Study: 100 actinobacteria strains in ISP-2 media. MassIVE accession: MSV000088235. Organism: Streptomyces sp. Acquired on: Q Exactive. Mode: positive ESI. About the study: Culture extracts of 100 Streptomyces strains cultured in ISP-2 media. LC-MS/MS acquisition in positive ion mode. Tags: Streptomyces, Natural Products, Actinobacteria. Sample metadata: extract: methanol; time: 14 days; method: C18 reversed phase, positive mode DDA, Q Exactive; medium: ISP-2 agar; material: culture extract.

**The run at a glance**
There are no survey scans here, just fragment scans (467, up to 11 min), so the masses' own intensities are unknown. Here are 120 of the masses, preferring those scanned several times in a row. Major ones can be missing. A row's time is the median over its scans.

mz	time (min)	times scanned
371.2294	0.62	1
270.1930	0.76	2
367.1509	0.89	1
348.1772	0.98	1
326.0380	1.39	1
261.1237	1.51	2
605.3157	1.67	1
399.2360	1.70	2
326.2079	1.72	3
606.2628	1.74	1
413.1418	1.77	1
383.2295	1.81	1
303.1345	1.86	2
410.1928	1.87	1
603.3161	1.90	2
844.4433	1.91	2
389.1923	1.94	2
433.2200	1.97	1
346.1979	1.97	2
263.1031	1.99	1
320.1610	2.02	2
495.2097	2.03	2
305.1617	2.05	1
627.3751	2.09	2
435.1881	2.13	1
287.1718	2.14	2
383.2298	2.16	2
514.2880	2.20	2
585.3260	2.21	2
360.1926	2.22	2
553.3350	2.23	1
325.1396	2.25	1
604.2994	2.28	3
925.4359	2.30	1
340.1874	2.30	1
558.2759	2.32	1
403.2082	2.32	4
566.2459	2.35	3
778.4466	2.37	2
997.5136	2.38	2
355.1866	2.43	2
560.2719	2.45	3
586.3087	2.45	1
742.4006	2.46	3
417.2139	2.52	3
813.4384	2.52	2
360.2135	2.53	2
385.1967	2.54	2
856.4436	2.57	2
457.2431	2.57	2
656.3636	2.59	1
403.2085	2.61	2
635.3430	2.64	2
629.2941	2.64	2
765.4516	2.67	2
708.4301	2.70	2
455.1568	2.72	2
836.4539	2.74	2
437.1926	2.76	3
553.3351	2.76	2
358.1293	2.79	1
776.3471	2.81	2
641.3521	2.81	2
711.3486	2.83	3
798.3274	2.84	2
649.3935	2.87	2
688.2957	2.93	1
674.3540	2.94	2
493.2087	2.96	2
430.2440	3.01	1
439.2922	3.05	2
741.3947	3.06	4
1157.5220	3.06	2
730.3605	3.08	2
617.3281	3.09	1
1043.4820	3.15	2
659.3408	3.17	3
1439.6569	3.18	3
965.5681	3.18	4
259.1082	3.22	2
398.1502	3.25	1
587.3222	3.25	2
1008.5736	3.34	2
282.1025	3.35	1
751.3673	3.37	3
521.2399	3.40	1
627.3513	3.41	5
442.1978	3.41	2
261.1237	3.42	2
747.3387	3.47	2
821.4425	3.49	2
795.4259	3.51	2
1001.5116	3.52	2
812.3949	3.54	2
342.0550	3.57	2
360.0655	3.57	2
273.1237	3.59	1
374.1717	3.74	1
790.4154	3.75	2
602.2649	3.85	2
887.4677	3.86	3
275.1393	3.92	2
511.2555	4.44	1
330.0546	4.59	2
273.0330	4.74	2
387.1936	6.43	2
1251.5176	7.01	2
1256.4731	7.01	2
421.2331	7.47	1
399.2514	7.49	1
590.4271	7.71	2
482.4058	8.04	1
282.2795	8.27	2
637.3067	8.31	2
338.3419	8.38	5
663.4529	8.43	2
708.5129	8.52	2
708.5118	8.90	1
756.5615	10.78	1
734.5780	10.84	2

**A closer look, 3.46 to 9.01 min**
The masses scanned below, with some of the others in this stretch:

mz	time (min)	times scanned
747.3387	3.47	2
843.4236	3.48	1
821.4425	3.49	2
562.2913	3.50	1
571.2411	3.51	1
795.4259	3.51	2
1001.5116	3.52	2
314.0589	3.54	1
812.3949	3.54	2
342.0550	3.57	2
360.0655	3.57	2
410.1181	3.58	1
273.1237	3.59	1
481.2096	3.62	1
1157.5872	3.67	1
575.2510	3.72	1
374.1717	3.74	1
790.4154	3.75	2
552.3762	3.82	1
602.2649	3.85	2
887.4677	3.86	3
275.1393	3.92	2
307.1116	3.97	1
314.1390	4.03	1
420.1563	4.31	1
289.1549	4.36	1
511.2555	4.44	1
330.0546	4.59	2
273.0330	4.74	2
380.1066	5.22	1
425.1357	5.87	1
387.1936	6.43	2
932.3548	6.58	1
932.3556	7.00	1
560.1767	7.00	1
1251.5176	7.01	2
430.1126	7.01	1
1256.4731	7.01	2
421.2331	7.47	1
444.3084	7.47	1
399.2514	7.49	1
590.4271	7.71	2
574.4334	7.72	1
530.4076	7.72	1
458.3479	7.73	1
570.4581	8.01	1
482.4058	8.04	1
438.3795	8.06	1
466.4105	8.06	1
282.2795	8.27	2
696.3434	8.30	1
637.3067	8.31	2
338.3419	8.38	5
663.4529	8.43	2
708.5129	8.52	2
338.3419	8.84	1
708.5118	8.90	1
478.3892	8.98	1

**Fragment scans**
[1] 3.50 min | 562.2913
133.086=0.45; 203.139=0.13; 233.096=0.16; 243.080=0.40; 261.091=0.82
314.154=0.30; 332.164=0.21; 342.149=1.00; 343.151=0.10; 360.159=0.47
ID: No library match. Tentative formulas, best first: C32H40N3O6+ 0.27.

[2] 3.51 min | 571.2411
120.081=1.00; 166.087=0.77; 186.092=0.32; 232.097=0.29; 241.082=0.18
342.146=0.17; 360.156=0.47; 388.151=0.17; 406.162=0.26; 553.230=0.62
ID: Ion C28H35N4O9+, likely [M+H]+ of C28H34N4O9; structure open.
Assigned peaks:
  120.081 = C8H10N+
  166.087 = C9H12NO2+
  186.092 = C12H12NO+
  232.097 = C13H14NO3+
  241.082 = C10H13N2O5+
  342.146 = C18H20N3O4+
  360.156 = C18H22N3O5+
  388.151 = C19H22N3O6+
  406.162 = C19H24N3O7+
  553.230 = C28H33N4O8+

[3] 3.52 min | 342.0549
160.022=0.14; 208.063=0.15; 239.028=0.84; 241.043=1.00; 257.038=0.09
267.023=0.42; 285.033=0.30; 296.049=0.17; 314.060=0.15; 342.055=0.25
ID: Composition C16H12N3O4S+; not identified further.
Assigned peaks:
  160.022 = C9H6NS+
  208.063 = C13H8N2O+•
  239.028 = C13H7N2OS+
  241.043 = C13H9N2OS+
  257.038 = C13H9N2O2S+
  285.033 = C14H9N2O3S+
  296.049 = C15H10N3O2S+
  314.060 = C15H12N3O3S+
  342.055 = C16H12N3O4S+ (precursor)

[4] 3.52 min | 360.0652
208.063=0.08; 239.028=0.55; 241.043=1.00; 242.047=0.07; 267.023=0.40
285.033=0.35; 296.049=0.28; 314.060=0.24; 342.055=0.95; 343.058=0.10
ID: Likely Indolokine A8, O=C(O)CNC(=O)C1=NC(C(=O)O)=C(c2c[nH]c3ccccc23)SC1 (C16H13N3O5S, [M+H]+). Class: Carboxylic acids and derivatives.
Ranked candidates for C16H13N3O5S [M+H]+:
  74% Indolokine A8, O=C(O)CNC(=O)C1=NC(C(=O)O)=C(c2c[nH]c3ccccc23)SC1
  26% not listed
Assigned peaks:
  239.028 = C13H7N2OS+
  241.043 = C13H9N2OS+
  285.033 = C14H9N2O3S+
  296.049 = C15H10N3O2S+
  314.060 = C15H12N3O3S+
  342.055 = C16H12N3O4S+

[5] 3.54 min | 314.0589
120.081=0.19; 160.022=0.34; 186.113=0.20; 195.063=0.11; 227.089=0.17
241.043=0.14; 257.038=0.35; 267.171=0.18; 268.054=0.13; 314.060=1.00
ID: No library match. No formula scored well. Neutral losses: CH2O2 to 268.054.

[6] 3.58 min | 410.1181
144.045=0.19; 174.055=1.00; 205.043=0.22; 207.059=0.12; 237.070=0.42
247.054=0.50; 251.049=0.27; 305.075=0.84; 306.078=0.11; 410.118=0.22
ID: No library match. Tentative formulas, best first: C21H20N3O4S+ 0.10.

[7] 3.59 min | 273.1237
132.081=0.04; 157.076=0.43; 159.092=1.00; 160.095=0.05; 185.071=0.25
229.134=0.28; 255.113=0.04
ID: Ion C15H17N2O3+, likely [M+H]+ of C15H16N2O3; structure open.
Assigned peaks:
  132.081 = C9H10N+
  157.076 = C10H9N2+
  159.092 = C10H11N2+
  185.071 = C11H9N2O+
  229.134 = C14H17N2O+
  255.113 = C15H15N2O2+

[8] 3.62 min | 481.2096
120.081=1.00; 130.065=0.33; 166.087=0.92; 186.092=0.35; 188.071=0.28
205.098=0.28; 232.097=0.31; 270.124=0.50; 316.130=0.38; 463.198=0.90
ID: Ion C25H29N4O6+, likely [M+H]+ of C25H28N4O6; structure open. Class: Carboxylic acids and derivatives.
Ranked candidates for C25H28N4O6 [M+H]+:
  11% NC(CCC(=O)NC(Cc1ccccc1)C(=O)O)C(=O)NC(Cc1c[nH]c2ccccc12)C(=O)O (in silico)
  89% not listed
Assigned peaks:
  120.081 = C8H10N+
  130.065 = C9H8N+
  166.087 = C9H12NO2+
  186.092 = C12H12NO+
  188.071 = C11H10NO2+
  205.098 = C11H13N2O2+
  232.097 = C13H14NO3+
  270.124 = C15H16N3O2+
  316.130 = C16H18N3O4+
  463.198 = C25H27N4O5+

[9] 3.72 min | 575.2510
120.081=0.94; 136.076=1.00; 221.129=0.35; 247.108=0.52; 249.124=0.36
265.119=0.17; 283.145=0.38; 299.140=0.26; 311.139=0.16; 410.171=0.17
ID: Ion C31H35N4O7+, likely [M+H]+ of C31H34N4O7; structure open.
Ranked candidates for C31H34N4O7 [M+H]+:
  11% CC(O)C1NC(=O)C(Cc2ccccc2)NC(=O)C(Cc2ccc(O)cc2)NC(=O)C(Cc2ccc(O)cc2)NC1=O (in silico)
  7% CC(O)C1NC(=O)C(Cc2ccc(O)cc2)NC(=O)C(Cc2ccc(O)cc2)NC(=O)C(Cc2ccccc2)NC1=O (in silico)
  82% not listed
Assigned peaks:
  120.081 = C8H10N+
  136.076 = C8H10NO+
  221.129 = C12H17N2O2+
  247.108 = C13H15N2O3+
  249.124 = C13H17N2O3+
  265.119 = C13H17N2O4+
  283.145 = C17H19N2O2+
  299.140 = C17H19N2O3+
  311.139 = C18H19N2O3+
  410.171 = C22H24N3O5+

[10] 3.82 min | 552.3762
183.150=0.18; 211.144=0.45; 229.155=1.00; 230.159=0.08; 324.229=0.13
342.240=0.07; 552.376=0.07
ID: Ion C28H50N5O6+, likely [M+H]+ of C28H49N5O6; structure open. Class: Carboxylic acids and derivatives.
Ranked candidates for C28H49N5O6 [M+H]+:
  33% CC(C)CC(N)C(=O)N1CCCC1C(=O)NC(CC(C)C)C(=O)N1CCCC1C(=O)NC(CC(C)C)C(=O)O
  10% CCC(C)C(N)C(=O)N1CCCC1C(=O)NC(C(=O)N1CCCC1C(=O)NC(C(=O)O)C(C)CC)C(C)CC (in silico)
  57% not listed
Assigned peaks:
  183.150 = C10H19N2O+
  211.144 = C11H19N2O2+
  229.155 = C11H21N2O3+
  324.229 = C17H30N3O3+
  342.240 = C17H32N3O4+
  552.376 = C28H50N5O6+ (precursor)

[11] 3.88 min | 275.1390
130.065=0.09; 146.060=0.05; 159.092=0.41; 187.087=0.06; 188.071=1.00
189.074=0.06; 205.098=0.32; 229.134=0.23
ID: Ion C15H19N2O3+, likely [M+H]+ of C15H18N2O3; structure open. Class: Carboxylic acids and derivatives.
Ranked candidates for C15H18N2O3 [M+H]+:
  7% 3-(1H-indol-3-yl)-2-(2-methylpropanamido)propanoic acid, CC(C)C(=O)NC(Cc1c[nH]c2ccccc12)C(=O)O
  5% C4:0 N-Acyl Tryptophan, CCCC(=O)NC(Cc1c[nH]c2ccccc12)C(=O)O (in silico)
  88% not listed
Assigned peaks:
  130.065 = C9H8N+
  146.060 = C9H8NO+
  159.092 = C10H11N2+
  187.087 = C11H11N2O+
  188.071 = C11H10NO2+
  205.098 = C11H13N2O2+
  229.134 = C14H17N2O+

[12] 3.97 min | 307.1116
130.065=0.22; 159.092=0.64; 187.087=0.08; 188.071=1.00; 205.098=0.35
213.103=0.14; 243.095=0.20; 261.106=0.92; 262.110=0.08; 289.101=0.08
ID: [M+H]+ of C15H18N2O3S; a weak lead is CSCCC(=O)NC(Cc1c[nH]c2ccccc12)C(=O)O or something close to it. Class: Carboxylic acids and derivatives.
Ranked candidates for C15H18N2O3S [M+H]+:
  36% CSCCC(=O)NC(Cc1c[nH]c2ccccc12)C(=O)O
  4% 3-(1H-indol-3-yl)-2-(4-sulfanylbutanoylamino)propanoic acid, O=C(CCCS)NC(Cc1c[nH]c2ccccc12)C(=O)O
  60% not listed
Assigned peaks:
  130.065 = C9H8N+
  159.092 = C10H11N2+
  187.087 = C11H11N2O+
  188.071 = C11H10NO2+
  205.098 = C11H13N2O2+
  213.103 = C13H13N2O+
  243.095 = C14H15N2S+
  261.106 = C14H17N2OS+
  289.101 = C15H17N2O2S+

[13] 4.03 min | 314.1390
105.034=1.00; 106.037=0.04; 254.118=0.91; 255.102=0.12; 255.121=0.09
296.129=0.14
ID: Ion C18H20NO4+, likely [M+H]+ of C18H19NO4; structure open.
Assigned peaks:
  105.034 = C7H5O+
  254.118 = C16H16NO2+
  255.102 = C16H15O3+
  296.129 = C18H18NO3+

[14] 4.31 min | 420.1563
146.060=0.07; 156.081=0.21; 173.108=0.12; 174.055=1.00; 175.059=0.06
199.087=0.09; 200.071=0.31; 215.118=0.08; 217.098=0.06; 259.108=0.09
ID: Ion C23H22N3O5+, likely [M+H]+ of C23H21N3O5; structure open.
Assigned peaks:
  146.060 = C9H8NO+
  156.081 = C11H10N+
  173.108 = C11H13N2+
  174.055 = C10H8NO2+
  199.087 = C12H11N2O+
  200.071 = C12H10NO2+
  215.118 = C13H15N2O+
  217.098 = C12H13N2O2+
  259.108 = C14H15N2O3+

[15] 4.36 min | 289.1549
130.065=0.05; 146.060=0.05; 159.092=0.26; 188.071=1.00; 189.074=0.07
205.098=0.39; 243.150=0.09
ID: C16H20N2O3, seen as [M+H]+. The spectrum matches Trp-C5:0, CCCCC(=O)NC(Cc1c[nH]c2ccccc12)C(=O)O (MSI level 2). No standard was run, so an isomer is possible.
Assigned peaks:
  130.065 = C9H8N+ indolylmethyl (quinolinium)
  146.060 = C9H8NO+
  159.092 = C10H11N2+ tryptophan immonium
  188.071 = C11H10NO2+
  205.098 = C11H13N2O2+
  243.150 = C15H19N2O+

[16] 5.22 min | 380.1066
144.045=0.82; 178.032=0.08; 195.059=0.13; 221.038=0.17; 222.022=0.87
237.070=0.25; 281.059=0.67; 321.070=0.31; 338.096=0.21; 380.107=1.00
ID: Ion C20H18N3O3S+, likely [M+H]+ of C20H17N3O3S; structure open.
Assigned peaks:
  144.045 = C9H6NO+
  178.032 = C9H8NOS+
  195.059 = C9H11N2OS+
  222.022 = C10H8NO3S+
  321.070 = C18H13N2O2S+
  338.096 = C18H16N3O2S+
  380.107 = C20H18N3O3S+ (precursor)

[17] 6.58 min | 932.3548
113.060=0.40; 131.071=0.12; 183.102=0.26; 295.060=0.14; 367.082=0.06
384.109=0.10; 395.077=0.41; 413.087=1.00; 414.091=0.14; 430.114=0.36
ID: Ion formula probably C45H58NO20+.
Assigned peaks:
  113.060 = C6H9O2+
  131.071 = C6H11O3+
  183.102 = C10H15O3+
  295.060 = C17H11O5+
  367.082 = C20H15O7+
  384.109 = C20H18NO7+
  395.077 = C21H15O8+
  413.087 = C21H17O9+
  430.114 = C21H20NO9+

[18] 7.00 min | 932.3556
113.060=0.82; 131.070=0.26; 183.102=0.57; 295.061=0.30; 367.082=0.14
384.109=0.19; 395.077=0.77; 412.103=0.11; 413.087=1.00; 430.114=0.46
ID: Ion formula probably C45H58NO20+.
Assigned peaks:
  113.060 = C6H9O2+
  131.070 = C6H11O3+
  183.102 = C10H15O3+
  295.061 = C17H11O5+
  367.082 = C20H15O7+
  384.109 = C20H18NO7+
  395.077 = C21H15O8+
  412.103 = C21H18NO8+
  413.087 = C21H17O9+
  430.114 = C21H20NO9+

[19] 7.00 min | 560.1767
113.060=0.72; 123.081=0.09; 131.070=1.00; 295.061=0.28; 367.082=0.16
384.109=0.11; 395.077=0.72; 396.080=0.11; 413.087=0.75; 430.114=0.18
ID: Ion C27H30NO12+, likely [M+H]+ of C27H29NO12; structure open.
Assigned peaks:
  113.060 = C6H9O2+
  123.081 = C8H11O+
  131.070 = C6H11O3+
  295.061 = C17H11O5+
  367.082 = C20H15O7+
  384.109 = C20H18NO7+
  395.077 = C21H15O8+
  413.087 = C21H17O9+
  430.114 = C21H20NO9+

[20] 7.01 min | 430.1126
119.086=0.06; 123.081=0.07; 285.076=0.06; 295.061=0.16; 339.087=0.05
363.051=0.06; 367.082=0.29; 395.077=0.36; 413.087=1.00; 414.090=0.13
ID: Composition C21H20NO9+; not identified further. Class: Tetracyclines.
Assigned peaks:
  119.086 = C9H11+
  123.081 = C8H11O+
  285.076 = C16H13O5+
  295.061 = C17H11O5+
  339.087 = C19H15O6+
  363.051 = C20H11O7+
  367.082 = C20H15O7+
  395.077 = C21H15O8+
  413.087 = C21H17O9+

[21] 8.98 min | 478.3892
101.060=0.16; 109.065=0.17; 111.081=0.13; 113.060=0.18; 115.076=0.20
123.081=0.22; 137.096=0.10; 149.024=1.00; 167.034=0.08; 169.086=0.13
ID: Composition C29H52NO4+; not identified further.
Assigned peaks:
  101.060 = C5H9O2+
  109.065 = C7H9O+
  111.081 = C7H11O+
  113.060 = C6H9O2+
  115.076 = C6H11O2+
  123.081 = C8H11O+
  137.096 = C9H13O+
  149.024 = C8H5O3+
  167.034 = C8H7O4+
  169.086 = C9H13O3+

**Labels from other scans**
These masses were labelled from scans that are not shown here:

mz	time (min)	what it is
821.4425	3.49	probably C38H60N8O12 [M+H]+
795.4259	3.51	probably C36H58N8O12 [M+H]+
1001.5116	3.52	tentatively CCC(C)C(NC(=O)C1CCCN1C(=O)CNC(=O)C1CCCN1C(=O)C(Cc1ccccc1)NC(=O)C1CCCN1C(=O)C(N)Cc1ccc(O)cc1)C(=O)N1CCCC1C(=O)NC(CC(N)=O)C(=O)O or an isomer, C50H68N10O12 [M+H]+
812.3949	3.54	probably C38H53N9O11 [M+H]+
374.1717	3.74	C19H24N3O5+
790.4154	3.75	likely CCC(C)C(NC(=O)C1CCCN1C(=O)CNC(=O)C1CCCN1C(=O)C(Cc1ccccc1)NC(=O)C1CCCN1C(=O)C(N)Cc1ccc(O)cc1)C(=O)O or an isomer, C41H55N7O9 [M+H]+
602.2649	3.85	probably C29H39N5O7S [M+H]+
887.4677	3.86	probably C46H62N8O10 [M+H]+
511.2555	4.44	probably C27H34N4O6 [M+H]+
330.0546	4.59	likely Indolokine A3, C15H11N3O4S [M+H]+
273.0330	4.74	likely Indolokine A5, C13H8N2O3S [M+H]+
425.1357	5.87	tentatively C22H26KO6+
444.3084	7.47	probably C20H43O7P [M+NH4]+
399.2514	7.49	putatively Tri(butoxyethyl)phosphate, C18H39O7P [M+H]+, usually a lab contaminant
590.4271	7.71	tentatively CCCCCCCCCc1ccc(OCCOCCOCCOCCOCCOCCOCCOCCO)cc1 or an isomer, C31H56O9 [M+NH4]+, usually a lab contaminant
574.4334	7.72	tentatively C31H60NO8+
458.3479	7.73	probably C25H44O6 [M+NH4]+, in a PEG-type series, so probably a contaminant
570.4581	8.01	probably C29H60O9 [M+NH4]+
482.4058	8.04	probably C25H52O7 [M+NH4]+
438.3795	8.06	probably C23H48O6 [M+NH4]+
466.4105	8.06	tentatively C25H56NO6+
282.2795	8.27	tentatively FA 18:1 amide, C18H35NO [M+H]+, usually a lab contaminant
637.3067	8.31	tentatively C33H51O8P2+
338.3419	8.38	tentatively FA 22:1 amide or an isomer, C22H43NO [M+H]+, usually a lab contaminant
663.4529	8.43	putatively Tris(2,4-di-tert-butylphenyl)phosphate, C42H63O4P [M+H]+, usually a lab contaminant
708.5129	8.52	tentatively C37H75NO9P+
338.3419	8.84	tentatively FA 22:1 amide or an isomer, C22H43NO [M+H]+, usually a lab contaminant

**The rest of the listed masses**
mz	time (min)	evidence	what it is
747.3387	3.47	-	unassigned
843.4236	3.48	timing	probably [M+Na]+ of the molecule that gives 821.4425 (C38H60N8O12)
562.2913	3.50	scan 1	unassigned
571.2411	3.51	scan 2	probably C28H34N4O9 [M+H]+
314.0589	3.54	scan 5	unassigned
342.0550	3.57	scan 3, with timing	probably [M+H-H2O]+ of the molecule that gives 360.0655 (likely Indolokine A8)
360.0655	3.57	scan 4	likely Indolokine A8, C16H13N3O5S [M+H]+
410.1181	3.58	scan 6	unassigned
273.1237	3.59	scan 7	probably C15H16N2O3 [M+H]+
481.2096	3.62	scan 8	probably C25H28N4O6 [M+H]+
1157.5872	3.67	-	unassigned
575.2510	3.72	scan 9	probably C31H34N4O7 [M+H]+
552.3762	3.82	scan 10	probably C28H49N5O6 [M+H]+
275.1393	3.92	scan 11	probably C15H18N2O3 [M+H]+
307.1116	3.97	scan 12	tentatively CSCCC(=O)NC(Cc1c[nH]c2ccccc12)C(=O)O or an isomer, C15H18N2O3S [M+H]+
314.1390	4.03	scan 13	probably C18H19NO4 [M+H]+
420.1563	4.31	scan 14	probably C23H21N3O5 [M+H]+
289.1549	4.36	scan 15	putatively Trp-C5:0, C16H20N2O3 [M+H]+
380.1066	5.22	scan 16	probably C20H17N3O3S [M+H]+
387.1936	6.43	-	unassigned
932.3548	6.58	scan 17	tentatively C45H58NO20+
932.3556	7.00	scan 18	tentatively C45H58NO20+
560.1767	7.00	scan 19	probably C27H29NO12 [M+H]+
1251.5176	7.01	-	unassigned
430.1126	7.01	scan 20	C21H20NO9+
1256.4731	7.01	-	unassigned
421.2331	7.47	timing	probably [M+Na]+ of the molecule that gives 399.2514 (putatively Tri(butoxyethyl)phosphate), usually a lab contaminant
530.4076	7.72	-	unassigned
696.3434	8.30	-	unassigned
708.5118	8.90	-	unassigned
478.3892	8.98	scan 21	C29H52NO4+

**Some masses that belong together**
- At 3.49 min, 2 masses probably come from one molecule, C38H60N8O12: 821.4425 [M+H]+ and 843.4236 [M+Na]+.
- At 3.57 min, 2 masses probably come from one molecule, likely Indolokine A8 (C16H13N3O5S): 360.0655 [M+H]+ and 342.0550 [M+H-H2O]+.
- At 7.49 min, 2 masses probably come from one molecule, putatively Tri(butoxyethyl)phosphate (C18H39O7P), usually a lab contaminant: 399.2514 [M+H]+ and 421.2331 [M+Na]+.